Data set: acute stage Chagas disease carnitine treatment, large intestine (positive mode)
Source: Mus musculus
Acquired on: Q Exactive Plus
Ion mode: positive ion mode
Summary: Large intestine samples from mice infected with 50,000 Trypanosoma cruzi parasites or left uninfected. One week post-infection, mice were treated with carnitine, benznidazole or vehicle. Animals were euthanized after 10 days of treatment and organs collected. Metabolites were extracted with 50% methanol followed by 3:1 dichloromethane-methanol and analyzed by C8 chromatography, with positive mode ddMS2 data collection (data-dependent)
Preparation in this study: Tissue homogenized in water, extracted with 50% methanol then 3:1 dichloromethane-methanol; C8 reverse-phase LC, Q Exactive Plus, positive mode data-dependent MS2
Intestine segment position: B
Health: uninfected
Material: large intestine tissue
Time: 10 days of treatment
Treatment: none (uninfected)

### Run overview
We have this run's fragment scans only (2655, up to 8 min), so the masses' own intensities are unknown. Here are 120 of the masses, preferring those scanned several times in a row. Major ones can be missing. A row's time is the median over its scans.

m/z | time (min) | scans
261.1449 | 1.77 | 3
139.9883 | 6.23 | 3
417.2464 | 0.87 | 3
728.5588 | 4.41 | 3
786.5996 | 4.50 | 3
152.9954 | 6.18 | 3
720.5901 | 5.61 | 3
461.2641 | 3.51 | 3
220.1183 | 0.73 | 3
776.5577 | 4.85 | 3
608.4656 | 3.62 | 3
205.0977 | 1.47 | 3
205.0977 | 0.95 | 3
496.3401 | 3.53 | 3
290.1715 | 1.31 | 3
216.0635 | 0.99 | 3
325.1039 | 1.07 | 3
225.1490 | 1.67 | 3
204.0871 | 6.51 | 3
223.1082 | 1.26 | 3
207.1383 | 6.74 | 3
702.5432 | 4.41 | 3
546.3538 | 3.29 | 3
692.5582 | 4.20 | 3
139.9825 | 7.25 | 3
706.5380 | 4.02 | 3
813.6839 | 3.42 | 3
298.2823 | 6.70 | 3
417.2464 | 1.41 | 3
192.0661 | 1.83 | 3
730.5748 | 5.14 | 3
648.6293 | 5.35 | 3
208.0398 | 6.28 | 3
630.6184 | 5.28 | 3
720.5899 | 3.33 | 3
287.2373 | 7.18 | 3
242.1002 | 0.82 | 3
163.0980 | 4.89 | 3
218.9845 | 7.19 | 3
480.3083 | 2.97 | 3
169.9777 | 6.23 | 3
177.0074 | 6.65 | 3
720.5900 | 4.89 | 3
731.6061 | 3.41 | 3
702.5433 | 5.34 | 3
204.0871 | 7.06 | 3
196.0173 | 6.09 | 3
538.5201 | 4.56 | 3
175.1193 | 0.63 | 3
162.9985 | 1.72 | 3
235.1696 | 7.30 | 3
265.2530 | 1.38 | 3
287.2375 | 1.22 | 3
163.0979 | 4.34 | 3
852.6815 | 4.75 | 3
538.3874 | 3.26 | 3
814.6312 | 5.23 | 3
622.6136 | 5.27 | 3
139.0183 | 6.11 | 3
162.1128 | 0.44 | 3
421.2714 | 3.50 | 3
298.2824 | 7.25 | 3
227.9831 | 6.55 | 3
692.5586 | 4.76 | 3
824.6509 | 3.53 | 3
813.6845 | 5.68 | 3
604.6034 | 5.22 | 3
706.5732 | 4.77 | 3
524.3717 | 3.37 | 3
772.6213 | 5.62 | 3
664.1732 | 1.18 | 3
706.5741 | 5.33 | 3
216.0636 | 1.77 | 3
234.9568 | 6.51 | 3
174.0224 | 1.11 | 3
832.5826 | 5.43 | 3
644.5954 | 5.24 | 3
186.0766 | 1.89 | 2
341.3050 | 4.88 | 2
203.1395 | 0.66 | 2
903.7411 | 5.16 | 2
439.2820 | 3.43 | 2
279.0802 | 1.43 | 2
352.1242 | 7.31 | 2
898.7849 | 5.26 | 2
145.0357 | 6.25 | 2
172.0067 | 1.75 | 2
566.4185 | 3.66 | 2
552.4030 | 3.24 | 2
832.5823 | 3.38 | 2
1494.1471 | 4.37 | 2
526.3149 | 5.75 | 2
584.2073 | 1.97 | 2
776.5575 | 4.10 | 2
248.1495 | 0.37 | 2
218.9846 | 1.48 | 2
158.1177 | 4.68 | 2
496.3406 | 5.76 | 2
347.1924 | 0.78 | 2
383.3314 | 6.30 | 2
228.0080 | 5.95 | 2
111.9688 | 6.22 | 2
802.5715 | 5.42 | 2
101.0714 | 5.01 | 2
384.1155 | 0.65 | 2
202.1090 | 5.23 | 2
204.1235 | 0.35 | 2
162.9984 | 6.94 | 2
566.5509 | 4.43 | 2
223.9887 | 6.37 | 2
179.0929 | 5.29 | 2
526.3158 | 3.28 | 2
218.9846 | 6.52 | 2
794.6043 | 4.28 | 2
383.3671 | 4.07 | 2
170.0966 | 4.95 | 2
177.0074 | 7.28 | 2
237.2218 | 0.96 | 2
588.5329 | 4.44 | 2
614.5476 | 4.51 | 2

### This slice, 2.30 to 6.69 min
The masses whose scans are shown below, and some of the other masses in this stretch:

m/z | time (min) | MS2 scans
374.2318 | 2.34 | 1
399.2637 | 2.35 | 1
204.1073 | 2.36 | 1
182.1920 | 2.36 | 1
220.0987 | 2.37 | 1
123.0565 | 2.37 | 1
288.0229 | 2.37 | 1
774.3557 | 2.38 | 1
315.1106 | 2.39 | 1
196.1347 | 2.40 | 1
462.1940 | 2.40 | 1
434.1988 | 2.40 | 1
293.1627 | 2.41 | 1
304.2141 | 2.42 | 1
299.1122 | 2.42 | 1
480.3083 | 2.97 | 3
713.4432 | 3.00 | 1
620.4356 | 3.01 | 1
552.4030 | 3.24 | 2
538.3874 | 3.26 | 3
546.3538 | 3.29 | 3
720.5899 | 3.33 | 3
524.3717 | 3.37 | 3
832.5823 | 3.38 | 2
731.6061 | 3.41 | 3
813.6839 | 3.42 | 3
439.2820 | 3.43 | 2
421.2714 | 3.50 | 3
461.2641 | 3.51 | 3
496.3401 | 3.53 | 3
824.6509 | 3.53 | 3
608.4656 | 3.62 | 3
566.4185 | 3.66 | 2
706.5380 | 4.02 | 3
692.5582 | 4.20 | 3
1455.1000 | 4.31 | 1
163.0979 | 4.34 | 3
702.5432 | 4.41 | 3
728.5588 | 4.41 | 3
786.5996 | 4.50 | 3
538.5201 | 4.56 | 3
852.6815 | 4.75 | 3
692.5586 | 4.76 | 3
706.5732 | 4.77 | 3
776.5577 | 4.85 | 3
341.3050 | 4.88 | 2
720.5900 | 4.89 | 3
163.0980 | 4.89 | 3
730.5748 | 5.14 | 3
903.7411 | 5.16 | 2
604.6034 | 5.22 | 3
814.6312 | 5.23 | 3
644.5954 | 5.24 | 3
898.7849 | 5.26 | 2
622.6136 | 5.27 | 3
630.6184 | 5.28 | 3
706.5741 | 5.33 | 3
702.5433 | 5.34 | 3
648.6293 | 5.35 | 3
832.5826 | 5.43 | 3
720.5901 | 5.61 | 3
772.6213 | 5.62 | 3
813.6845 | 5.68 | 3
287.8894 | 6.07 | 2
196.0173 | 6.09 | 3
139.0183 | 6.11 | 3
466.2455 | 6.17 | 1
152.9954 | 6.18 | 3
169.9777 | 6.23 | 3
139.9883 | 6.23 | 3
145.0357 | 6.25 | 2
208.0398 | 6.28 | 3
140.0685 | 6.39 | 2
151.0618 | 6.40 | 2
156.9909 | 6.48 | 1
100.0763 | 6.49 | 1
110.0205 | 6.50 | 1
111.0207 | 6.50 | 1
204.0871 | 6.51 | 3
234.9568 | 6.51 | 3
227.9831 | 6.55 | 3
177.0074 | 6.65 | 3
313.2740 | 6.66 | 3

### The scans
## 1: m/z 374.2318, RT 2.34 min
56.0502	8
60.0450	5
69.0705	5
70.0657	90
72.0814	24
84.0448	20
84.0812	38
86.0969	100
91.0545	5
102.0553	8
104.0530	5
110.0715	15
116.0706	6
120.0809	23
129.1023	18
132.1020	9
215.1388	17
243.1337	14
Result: Low-mass fragments fit 120.0809 C8H10N+, 116.0706 C5H10NO2+, 102.0553 C4H8NO2+, 91.0545 C7H7+, 86.0969 C5H12N+, 84.0812 C5H10N+, 84.0448 C4H6NO+, 72.0814 C4H10N+, 70.0657 C4H8N+, 69.0705 C5H9+, 60.0450 C2H6NO+, 56.0502 C3H6N+. Possible markers: 120.0809 (phenylalanine immonium), 86.0969 (leucine or isoleucine immonium), 84.0812 (lysine or pipecolate immonium). No confident formula. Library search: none.

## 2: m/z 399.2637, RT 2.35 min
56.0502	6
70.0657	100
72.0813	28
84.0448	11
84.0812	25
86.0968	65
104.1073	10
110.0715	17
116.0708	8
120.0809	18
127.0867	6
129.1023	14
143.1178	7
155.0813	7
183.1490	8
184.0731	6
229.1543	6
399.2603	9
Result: Low-mass fragments fit 120.0809 C8H10N+, 116.0708 C5H10NO2+, 110.0715 C5H8N3+, 104.1073 C5H14NO+, 86.0968 C5H12N+, 84.0812 C5H10N+, 84.0448 C4H6NO+, 72.0813 C4H10N+, 70.0657 C4H8N+, 56.0502 C3H6N+. Possible markers: 120.0809 (phenylalanine immonium), 110.0715 (histidine immonium), 84.0812 (lysine or pipecolate immonium). Formula candidates: C24H35N2O3+, score 0.43. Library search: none.

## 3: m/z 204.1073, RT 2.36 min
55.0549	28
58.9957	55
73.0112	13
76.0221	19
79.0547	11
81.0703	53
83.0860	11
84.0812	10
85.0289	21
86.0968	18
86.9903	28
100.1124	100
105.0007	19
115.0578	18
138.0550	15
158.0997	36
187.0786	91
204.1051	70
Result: Ion formula probably C9H18NO2S+.
Peak formulas, by exact mass:
- m/z 55.0549 C4H7+
- m/z 58.9957 C2H3S+
- m/z 73.0112 C3H5S+
- m/z 76.0221 C2H6NS+
- m/z 79.0547 C6H7+
- m/z 81.0703 C6H9+
- m/z 83.0860 C6H11+
- m/z 84.0812 C5H10N+
- m/z 85.0289 C4H5O2+
- m/z 86.0968 C5H12N+
- m/z 86.9903 C3H3OS+
- m/z 100.1124 C6H14N+
- m/z 105.0007 C3H5O2S+ (C6H13N lost)
- m/z 115.0578 C6H11S+ (C3H7NO2 lost)
- m/z 158.0997 C8H16NS+ (CH2O2 lost)
- m/z 187.0786 C9H15O2S+ (NH3 lost)
- m/z 204.1051 C9H18NO2S+ precursor

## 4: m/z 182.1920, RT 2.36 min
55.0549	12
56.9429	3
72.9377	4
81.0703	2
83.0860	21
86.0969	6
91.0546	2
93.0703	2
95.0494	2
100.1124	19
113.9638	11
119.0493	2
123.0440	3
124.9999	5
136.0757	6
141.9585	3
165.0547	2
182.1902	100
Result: Low-mass fragments fit 100.1124 C6H14N+, 86.0969 C5H12N+, 83.0860 C6H11+, 81.0703 C6H9+, 55.0549 C4H7+. Possible markers: 86.0969 (leucine or isoleucine immonium). No confident formula. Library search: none.

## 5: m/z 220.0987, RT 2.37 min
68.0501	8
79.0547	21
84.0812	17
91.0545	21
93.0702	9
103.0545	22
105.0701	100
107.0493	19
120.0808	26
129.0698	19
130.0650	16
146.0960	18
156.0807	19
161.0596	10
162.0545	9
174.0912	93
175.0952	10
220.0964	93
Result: Ion formula C12H14NO3+; adduct and structure open. Class: Carboxylic acids and derivatives.
Peak formulas, by exact mass:
- m/z 68.0501 C4H6N+
- m/z 79.0547 C6H7+
- m/z 84.0812 C5H10N+
- m/z 91.0545 C7H7+
- m/z 93.0702 C7H9+
- m/z 103.0545 C8H7+
- m/z 105.0701 C8H9+
- m/z 107.0493 C7H7O+
- m/z 120.0808 C8H10N+
- m/z 129.0698 C10H9+ (C2H5NO3 lost)
- m/z 130.0650 C9H8N+ (C3H6O3 lost)
- m/z 146.0960 C10H12N+ (C2H2O3 lost)
- m/z 156.0807 C11H10N+ (CH2O2 + H2O lost)
- m/z 161.0596 C10H9O2+ (C2H5NO lost)
- m/z 162.0545 C9H8NO2+ (C3H6O lost)
- m/z 174.0912 C11H12NO+ (CH2O2 lost)
- m/z 220.0964 C12H14NO3+ precursor

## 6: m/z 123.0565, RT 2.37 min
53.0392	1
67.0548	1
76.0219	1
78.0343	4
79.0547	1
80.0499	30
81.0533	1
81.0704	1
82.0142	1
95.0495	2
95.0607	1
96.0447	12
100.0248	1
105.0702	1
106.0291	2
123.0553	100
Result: Mass differences fit HCN to 96.0447, HNCO to 80.0499, CH3NO to 78.0343. Low-mass fragments fit 96.0447 C5H6NO+, 95.0495 C6H7O+, 80.0499 C5H6N+, 78.0343 C5H4N+. No confident formula. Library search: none.

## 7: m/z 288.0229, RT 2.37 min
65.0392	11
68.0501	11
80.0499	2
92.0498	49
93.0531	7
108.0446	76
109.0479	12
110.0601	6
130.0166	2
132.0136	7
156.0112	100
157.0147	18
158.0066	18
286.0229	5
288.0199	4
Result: Low-mass fragments fit 68.0501 C4H6N+, 65.0392 C5H5+. No confident formula. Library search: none.

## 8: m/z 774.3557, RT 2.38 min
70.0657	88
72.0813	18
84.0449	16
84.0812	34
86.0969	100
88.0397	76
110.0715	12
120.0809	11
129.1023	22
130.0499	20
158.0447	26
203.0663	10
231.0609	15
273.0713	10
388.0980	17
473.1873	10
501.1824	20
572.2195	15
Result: C32H52N7O15+; most likely C32H51N7O15 as [M+H]+. No structure assigned. This scan alone may not settle the call.
Peak formulas, by exact mass:
- m/z 70.0657 C4H8N+
- m/z 72.0813 C4H10N+
- m/z 84.0449 C4H6NO+
- m/z 84.0812 C5H10N+
- m/z 86.0969 C5H12N+
- m/z 88.0397 C3H6NO2+
- m/z 110.0715 C5H8N3+
- m/z 120.0809 C8H10N+
- m/z 129.1023 C6H13N2O+
- m/z 130.0499 C5H8NO3+
- m/z 158.0447 C6H8NO4+
- m/z 203.0663 C7H11N2O5+
- m/z 231.0609 C8H11N2O6+

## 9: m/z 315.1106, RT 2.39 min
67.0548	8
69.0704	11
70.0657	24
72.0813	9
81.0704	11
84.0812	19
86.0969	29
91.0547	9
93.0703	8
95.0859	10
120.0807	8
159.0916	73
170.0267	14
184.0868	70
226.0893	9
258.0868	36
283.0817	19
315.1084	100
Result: Low-mass fragments fit 159.0916 C10H11N2+, 120.0807 C8H10N+, 95.0859 C7H11+, 93.0703 C7H9+, 91.0547 C7H7+, 86.0969 C5H12N+, 84.0812 C5H10N+, 81.0704 C6H9+, 72.0813 C4H10N+, 70.0657 C4H8N+, 69.0704 C5H9+, 67.0548 C5H7+. Possible markers: 159.0916 (tryptophan immonium), 86.0969 (leucine or isoleucine immonium), 84.0812 (lysine or pipecolate immonium). No confident formula. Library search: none.

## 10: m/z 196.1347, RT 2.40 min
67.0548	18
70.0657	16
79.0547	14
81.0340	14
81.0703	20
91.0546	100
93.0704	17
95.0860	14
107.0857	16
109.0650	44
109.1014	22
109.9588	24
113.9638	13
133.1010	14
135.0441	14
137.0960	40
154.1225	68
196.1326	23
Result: Low-mass fragments fit 133.1010 C10H13+, 109.1014 C8H13+, 107.0857 C8H11+, 95.0860 C7H11+, 93.0704 C7H9+, 91.0546 C7H7+, 81.0703 C6H9+, 81.0340 C5H5O+, 79.0547 C6H7+, 70.0657 C4H8N+, 67.0548 C5H7+. Possible markers: 91.0546 (benzyl or tropylium), 70.0657 (proline immonium). No confident formula. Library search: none.

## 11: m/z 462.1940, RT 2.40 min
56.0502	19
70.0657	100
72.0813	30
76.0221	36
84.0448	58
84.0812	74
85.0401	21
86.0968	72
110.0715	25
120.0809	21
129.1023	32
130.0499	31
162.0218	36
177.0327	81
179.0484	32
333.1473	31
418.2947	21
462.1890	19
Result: Low-mass fragments fit 130.0499 C5H8NO3+, 120.0809 C8H10N+, 110.0715 C5H8N3+, 86.0968 C5H12N+, 85.0401 C3H5N2O+, 84.0812 C5H10N+, 84.0448 C4H6NO+, 72.0813 C4H10N+, 70.0657 C4H8N+, 56.0502 C3H6N+. Possible markers: 120.0809 (phenylalanine immonium), 110.0715 (histidine immonium), 84.0812 (lysine or pipecolate immonium). No confident formula. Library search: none.

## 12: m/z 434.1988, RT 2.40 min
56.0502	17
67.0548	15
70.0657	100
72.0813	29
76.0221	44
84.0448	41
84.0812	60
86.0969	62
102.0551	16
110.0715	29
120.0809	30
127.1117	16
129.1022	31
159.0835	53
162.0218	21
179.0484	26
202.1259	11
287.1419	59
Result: Low-mass fragments fit 120.0809 C8H10N+, 110.0715 C5H8N3+, 102.0551 C4H8NO2+, 86.0969 C5H12N+, 84.0812 C5H10N+, 84.0448 C4H6NO+, 72.0813 C4H10N+, 70.0657 C4H8N+, 67.0548 C5H7+, 56.0502 C3H6N+. Possible markers: 120.0809 (phenylalanine immonium), 110.0715 (histidine immonium), 84.0812 (lysine or pipecolate immonium). No confident formula. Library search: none.

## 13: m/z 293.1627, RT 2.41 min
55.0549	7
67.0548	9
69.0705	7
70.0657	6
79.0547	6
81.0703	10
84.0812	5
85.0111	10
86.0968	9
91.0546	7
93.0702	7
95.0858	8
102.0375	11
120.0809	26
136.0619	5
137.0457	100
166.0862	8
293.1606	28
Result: Low-mass fragments fit 120.0809 C8H10N+, 95.0858 C7H11+, 93.0702 C7H9+, 91.0546 C7H7+, 86.0968 C5H12N+, 84.0812 C5H10N+, 81.0703 C6H9+, 79.0547 C6H7+, 70.0657 C4H8N+, 69.0705 C5H9+, 67.0548 C5H7+, 55.0549 C4H7+. Possible markers: 120.0809 (phenylalanine immonium). No confident formula. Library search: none.

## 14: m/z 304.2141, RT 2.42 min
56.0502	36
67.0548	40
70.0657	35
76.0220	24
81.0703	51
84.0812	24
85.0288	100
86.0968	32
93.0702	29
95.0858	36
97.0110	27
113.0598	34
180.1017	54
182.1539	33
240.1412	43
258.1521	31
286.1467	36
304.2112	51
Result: Tentatively the lipid CAR 8:0;O (C15H29NO5, [M+H]+). This scan alone may not settle the call.
Peak formulas, by exact mass:
- m/z 56.0502 C3H6N+
- m/z 67.0548 C5H7+
- m/z 70.0657 C4H8N+
- m/z 81.0703 C6H9+
- m/z 84.0812 C5H10N+
- m/z 85.0288 C4H5O2+
- m/z 86.0968 C5H12N+
- m/z 93.0702 C7H9+
- m/z 95.0858 C7H11+
- m/z 113.0598 C6H9O2+
- m/z 182.1539 C11H20NO+
- m/z 304.2112 C15H30NO5+ precursor

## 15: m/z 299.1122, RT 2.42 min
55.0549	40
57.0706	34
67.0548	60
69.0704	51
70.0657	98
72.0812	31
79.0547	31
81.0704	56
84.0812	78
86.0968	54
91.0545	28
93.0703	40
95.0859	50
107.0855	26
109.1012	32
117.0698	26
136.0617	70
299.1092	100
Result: Low-mass fragments fit 117.0698 C9H9+, 109.1012 C8H13+, 107.0855 C8H11+, 95.0859 C7H11+, 93.0703 C7H9+, 91.0545 C7H7+, 86.0968 C5H12N+, 84.0812 C5H10N+, 81.0704 C6H9+, 79.0547 C6H7+, 72.0812 C4H10N+, 70.0657 C4H8N+, 69.0704 C5H9+, 67.0548 C5H7+, 57.0706 C4H9+, 55.0549 C4H7+. Possible markers: 91.0545 (benzyl or tropylium), 86.0968 (leucine or isoleucine immonium), 84.0812 (lysine or pipecolate immonium). No confident formula. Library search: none.

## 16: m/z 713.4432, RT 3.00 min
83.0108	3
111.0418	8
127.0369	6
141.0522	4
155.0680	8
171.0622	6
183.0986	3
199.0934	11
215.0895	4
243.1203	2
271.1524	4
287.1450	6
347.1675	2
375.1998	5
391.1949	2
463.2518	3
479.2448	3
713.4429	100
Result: [M+Na]+ of C36H66O12; best candidate, uncertain: Octoxynol-11, CC(C)(C)CC(C)(C)c1ccc(OCCOCCOCCOCCOCCOCCOCCOCCOCCOCCOCCO)cc1.
Chance of each structure for C36H66O12 [M+Na]+:
- Octoxynol-11, CC(C)(C)CC(C)(C)c1ccc(OCCOCCOCCOCCOCCOCCOCCOCCOCCOCCOCCO)cc1: 0.51
- not listed: 0.49
Peak formulas, by exact mass:
- m/z 83.0108 C2H4NaO2+
- m/z 111.0418 C4H8NaO2+
- m/z 127.0369 C4H8NaO3+
- m/z 141.0522 C5H10NaO3+
- m/z 155.0680 C6H12NaO3+
- m/z 183.0986 C8H16NaO3+
- m/z 199.0934 C8H16NaO4+
- m/z 215.0895 C8H16NaO5+
- m/z 243.1203 C10H20NaO5+
- m/z 271.1524 C12H24NaO5+
- m/z 287.1450 C21H19O+
- m/z 347.1675 C14H28NaO8+
- m/z 375.1998 C16H32NaO8+
- m/z 391.1949 C16H32NaO9+
- m/z 463.2518 C20H40NaO10+
- m/z 479.2448 C20H40NaO11+
- m/z 713.4429 C36H66NaO12+ precursor

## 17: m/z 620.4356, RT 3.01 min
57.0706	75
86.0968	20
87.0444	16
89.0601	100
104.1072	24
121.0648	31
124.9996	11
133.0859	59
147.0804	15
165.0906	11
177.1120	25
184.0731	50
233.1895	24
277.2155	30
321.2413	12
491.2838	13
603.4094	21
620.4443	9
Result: Mass differences fit NH3 to 603.4094. Formula candidates: C32H62NO10+, score 0.70. If C32H62NO10+: assigned ions: 603.4094 C32H59O10+, 491.2838 C24H43O10+, 277.2155 C18H29O2+, 233.1895 C16H25O+, 177.1120 C8H17O4+, 165.0906 C10H13O2+, 147.0804 C10H11O+, 133.0859 C6H13O3+, 121.0648 C8H9O+, 89.0601 C4H9O2+, 87.0444 C4H7O2+, 57.0706 C4H9+. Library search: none.

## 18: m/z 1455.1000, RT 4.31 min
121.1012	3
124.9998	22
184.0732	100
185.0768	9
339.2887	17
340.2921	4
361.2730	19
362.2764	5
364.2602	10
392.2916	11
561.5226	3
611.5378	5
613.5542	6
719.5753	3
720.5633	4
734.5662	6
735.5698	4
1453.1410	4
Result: Ion formula probably C79H158NO17P2+.
Peak formulas, by exact mass:
- m/z 124.9998 C2H6O4P+
- m/z 184.0732 C5H15NO4P+
- m/z 339.2887 C21H39O3+
- m/z 361.2730 C23H37O3+
- m/z 364.2602 C18H39NO4P+
- m/z 392.2916 C20H43NO4P+

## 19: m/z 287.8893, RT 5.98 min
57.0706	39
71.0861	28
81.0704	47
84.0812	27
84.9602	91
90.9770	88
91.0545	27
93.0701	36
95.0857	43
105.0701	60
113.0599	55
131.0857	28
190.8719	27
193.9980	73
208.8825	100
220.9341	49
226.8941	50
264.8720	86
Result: Ion formula probably C5H4BrN3NaOS2+. Much of the strong signal is not assigned to this ion.

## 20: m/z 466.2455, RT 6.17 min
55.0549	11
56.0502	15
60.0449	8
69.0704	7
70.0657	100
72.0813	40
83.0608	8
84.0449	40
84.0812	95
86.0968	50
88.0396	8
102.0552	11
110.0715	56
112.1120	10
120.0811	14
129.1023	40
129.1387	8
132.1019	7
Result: Low-mass fragments fit 129.1387 C7H17N2+, 120.0811 C8H10N+, 112.1120 C7H14N+, 110.0715 C5H8N3+, 102.0552 C4H8NO2+, 88.0396 C3H6NO2+, 86.0968 C5H12N+, 84.0812 C5H10N+, 84.0449 C4H6NO+, 83.0608 C4H7N2+, 72.0813 C4H10N+, 70.0657 C4H8N+, 69.0704 C5H9+, 60.0449 C2H6NO+, 56.0502 C3H6N+, 55.0549 C4H7+. Possible markers: 110.0715 (histidine immonium), 86.0968 (leucine or isoleucine immonium), 84.0812 (lysine or pipecolate immonium). Formula candidates: C25H32N5O4+, score 0.26. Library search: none.

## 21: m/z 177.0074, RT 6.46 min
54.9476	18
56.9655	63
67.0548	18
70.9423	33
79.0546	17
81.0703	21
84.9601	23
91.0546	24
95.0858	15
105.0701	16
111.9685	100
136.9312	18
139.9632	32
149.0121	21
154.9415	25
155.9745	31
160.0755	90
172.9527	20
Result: Reads as iron adduct ion (FeC2H9N4O2+). This scan alone may not settle the call.

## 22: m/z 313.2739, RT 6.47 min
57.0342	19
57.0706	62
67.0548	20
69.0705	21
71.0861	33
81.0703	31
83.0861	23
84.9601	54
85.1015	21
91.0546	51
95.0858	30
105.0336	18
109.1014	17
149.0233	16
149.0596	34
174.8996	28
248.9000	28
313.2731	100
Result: Tentatively the lipid MG 16:0 (C19H38O4, [M+H-H2O]+).
Peak formulas, by exact mass:
- m/z 57.0342 C3H5O+
- m/z 57.0706 C4H9+
- m/z 67.0548 C5H7+
- m/z 69.0705 C5H9+
- m/z 71.0861 C5H11+
- m/z 81.0703 C6H9+
- m/z 83.0861 C6H11+
- m/z 85.1015 C6H13+
- m/z 91.0546 C7H7+
- m/z 95.0858 C7H11+
- m/z 109.1014 C8H13+
- m/z 313.2731 C19H37O3+ precursor

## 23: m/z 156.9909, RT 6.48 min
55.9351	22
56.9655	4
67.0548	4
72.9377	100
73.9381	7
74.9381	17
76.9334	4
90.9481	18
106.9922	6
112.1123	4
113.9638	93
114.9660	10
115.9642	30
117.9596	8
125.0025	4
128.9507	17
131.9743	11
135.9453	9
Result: Likely inorganic or metal-containing ion.

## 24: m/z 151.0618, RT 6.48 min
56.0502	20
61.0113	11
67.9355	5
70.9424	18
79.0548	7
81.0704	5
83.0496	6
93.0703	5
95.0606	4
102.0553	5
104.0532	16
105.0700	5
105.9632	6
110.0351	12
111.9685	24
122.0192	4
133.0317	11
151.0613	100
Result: Ion formula probably C6H7N4O+.

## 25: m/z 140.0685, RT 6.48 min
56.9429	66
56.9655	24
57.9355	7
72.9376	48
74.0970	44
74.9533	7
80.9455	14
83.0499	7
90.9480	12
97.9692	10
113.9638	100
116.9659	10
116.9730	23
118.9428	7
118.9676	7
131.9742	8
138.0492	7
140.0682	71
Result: Likely inorganic or metal-containing ion.

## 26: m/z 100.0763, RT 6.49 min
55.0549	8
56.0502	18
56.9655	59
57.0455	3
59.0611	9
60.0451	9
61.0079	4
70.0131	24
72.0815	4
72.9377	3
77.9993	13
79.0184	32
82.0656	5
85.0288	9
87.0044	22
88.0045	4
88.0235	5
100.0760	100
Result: Ion formula probably C5H10NO+. This scan alone may not settle the call.

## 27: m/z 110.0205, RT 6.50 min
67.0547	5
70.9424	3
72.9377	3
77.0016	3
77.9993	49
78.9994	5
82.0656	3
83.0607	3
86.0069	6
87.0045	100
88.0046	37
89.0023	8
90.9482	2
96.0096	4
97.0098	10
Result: Likely inorganic or metal-containing ion.

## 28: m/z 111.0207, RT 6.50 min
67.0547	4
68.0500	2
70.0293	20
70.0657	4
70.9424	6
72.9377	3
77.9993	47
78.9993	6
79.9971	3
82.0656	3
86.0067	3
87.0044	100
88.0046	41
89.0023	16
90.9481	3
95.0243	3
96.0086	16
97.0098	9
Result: Low-mass fragments fit 96.0086 C4H2NO2+. No confident formula. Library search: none.

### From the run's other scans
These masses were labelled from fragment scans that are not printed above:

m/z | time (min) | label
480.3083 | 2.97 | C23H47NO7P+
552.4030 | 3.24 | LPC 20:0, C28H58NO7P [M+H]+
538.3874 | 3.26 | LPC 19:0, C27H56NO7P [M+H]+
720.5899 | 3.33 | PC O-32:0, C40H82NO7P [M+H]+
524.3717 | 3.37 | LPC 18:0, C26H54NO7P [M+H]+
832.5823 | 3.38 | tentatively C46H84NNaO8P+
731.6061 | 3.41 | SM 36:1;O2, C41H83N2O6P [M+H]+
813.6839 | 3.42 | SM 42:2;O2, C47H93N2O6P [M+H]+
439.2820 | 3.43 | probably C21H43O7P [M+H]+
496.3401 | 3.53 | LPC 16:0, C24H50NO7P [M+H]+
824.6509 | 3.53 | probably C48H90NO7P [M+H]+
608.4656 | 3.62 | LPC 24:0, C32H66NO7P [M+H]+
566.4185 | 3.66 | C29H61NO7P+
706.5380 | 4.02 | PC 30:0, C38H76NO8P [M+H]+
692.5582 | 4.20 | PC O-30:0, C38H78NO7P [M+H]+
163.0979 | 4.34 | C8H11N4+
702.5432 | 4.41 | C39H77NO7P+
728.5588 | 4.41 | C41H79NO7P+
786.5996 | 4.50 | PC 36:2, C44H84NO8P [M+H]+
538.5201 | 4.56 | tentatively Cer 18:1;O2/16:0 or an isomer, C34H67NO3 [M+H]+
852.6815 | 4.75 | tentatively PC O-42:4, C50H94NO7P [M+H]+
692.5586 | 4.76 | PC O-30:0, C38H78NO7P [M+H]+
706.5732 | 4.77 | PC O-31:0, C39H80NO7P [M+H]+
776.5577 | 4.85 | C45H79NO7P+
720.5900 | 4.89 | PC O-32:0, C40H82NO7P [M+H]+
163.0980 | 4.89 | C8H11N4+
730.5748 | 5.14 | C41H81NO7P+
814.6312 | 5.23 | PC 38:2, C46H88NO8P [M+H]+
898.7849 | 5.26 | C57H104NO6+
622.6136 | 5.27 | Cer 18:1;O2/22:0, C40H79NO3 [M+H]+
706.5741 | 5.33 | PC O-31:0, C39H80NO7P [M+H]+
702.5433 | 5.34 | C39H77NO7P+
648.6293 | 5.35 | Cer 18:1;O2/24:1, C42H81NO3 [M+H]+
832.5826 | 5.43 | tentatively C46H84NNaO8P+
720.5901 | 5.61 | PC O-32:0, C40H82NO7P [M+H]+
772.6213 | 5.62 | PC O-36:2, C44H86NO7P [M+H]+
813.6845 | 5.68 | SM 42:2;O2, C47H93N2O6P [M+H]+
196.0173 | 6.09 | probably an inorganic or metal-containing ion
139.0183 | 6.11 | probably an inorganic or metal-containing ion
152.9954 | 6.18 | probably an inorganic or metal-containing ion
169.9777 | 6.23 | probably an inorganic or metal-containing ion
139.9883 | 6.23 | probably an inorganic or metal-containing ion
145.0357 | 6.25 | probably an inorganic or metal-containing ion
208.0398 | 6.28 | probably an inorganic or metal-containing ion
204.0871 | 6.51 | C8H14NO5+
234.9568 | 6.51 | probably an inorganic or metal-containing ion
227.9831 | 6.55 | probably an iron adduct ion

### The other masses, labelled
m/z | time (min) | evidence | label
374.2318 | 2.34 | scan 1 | unknown
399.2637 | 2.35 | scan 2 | unknown
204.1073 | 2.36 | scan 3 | tentatively C9H18NO2S+
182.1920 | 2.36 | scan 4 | unknown
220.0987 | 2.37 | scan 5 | C12H14NO3+
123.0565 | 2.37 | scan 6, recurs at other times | unknown (perhaps background, or a peak's tail)
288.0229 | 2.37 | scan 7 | unknown
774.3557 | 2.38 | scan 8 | probably C32H51N7O15 [M+H]+
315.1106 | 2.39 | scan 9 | unknown
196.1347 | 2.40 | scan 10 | unknown
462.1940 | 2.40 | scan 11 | unknown
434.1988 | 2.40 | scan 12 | unknown
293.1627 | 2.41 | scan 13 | unknown
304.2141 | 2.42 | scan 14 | tentatively CAR 8:0;O, C15H29NO5 [M+H]+
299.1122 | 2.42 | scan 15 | unknown
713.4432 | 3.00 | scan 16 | tentatively Octoxynol-11, C36H66O12 [M+Na]+, usually a lab contaminant
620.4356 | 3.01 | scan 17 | unknown
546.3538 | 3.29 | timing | probably [M+Na]+ of the molecule that gives 524.3717 (LPC 18:0)
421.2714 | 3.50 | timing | probably [M+H-H2O]+ of the molecule that gives 439.2820 (C21H43O7P)
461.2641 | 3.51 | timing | probably [M+Na]+ of the molecule that gives 439.2820 (C21H43O7P)
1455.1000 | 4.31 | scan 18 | tentatively C79H158NO17P2+
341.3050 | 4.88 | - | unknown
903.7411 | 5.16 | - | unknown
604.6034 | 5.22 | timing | probably [M+H-H2O]+ of the molecule that gives 622.6136 (Cer 18:1;O2/22:0)
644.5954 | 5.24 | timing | probably [M+Na]+ of the molecule that gives 622.6136 (Cer 18:1;O2/22:0)
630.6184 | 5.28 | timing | probably [M+H-H2O]+ of the molecule that gives 648.6293 (Cer 18:1;O2/24:1)
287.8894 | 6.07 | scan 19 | tentatively C5H4BrN3NaOS2+ (the spectrum may be mixed)
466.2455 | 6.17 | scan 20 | unknown
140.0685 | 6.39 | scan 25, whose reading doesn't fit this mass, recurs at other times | unknown (perhaps background, or a peak's tail)
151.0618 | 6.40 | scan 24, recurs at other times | tentatively C6H7N4O+ (perhaps background, or a peak's tail)
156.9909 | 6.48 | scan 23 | probably an inorganic or metal-containing ion
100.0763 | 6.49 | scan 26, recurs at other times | tentatively C5H10NO+ (perhaps background, or a peak's tail)
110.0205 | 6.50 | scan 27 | probably an inorganic or metal-containing ion
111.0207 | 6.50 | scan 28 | unknown
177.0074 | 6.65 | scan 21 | probably an iron adduct ion
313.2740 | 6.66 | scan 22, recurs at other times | tentatively MG 16:0, C19H38O4 [M+H-H2O]+ (perhaps background, or a peak's tail)

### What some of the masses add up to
- At 3.37 min, 2 masses probably come from one molecule, LPC 18:0 (C26H54NO7P): 524.3717 [M+H]+ and 546.3538 [M+Na]+.
- At 3.43 min, 3 masses probably come from one molecule, C21H43O7P: 439.2820 [M+H]+, 461.2641 [M+Na]+ and 421.2714 [M+H-H2O]+.
- At 5.27 min, 3 masses probably come from one molecule, Cer 18:1;O2/22:0 (C40H79NO3): 622.6136 [M+H]+, 644.5954 [M+Na]+ and 604.6034 [M+H-H2O]+.
- At 5.35 min, 2 masses probably come from one molecule, Cer 18:1;O2/24:1 (C42H81NO3): 648.6293 [M+H]+ and 630.6184 [M+H-H2O]+.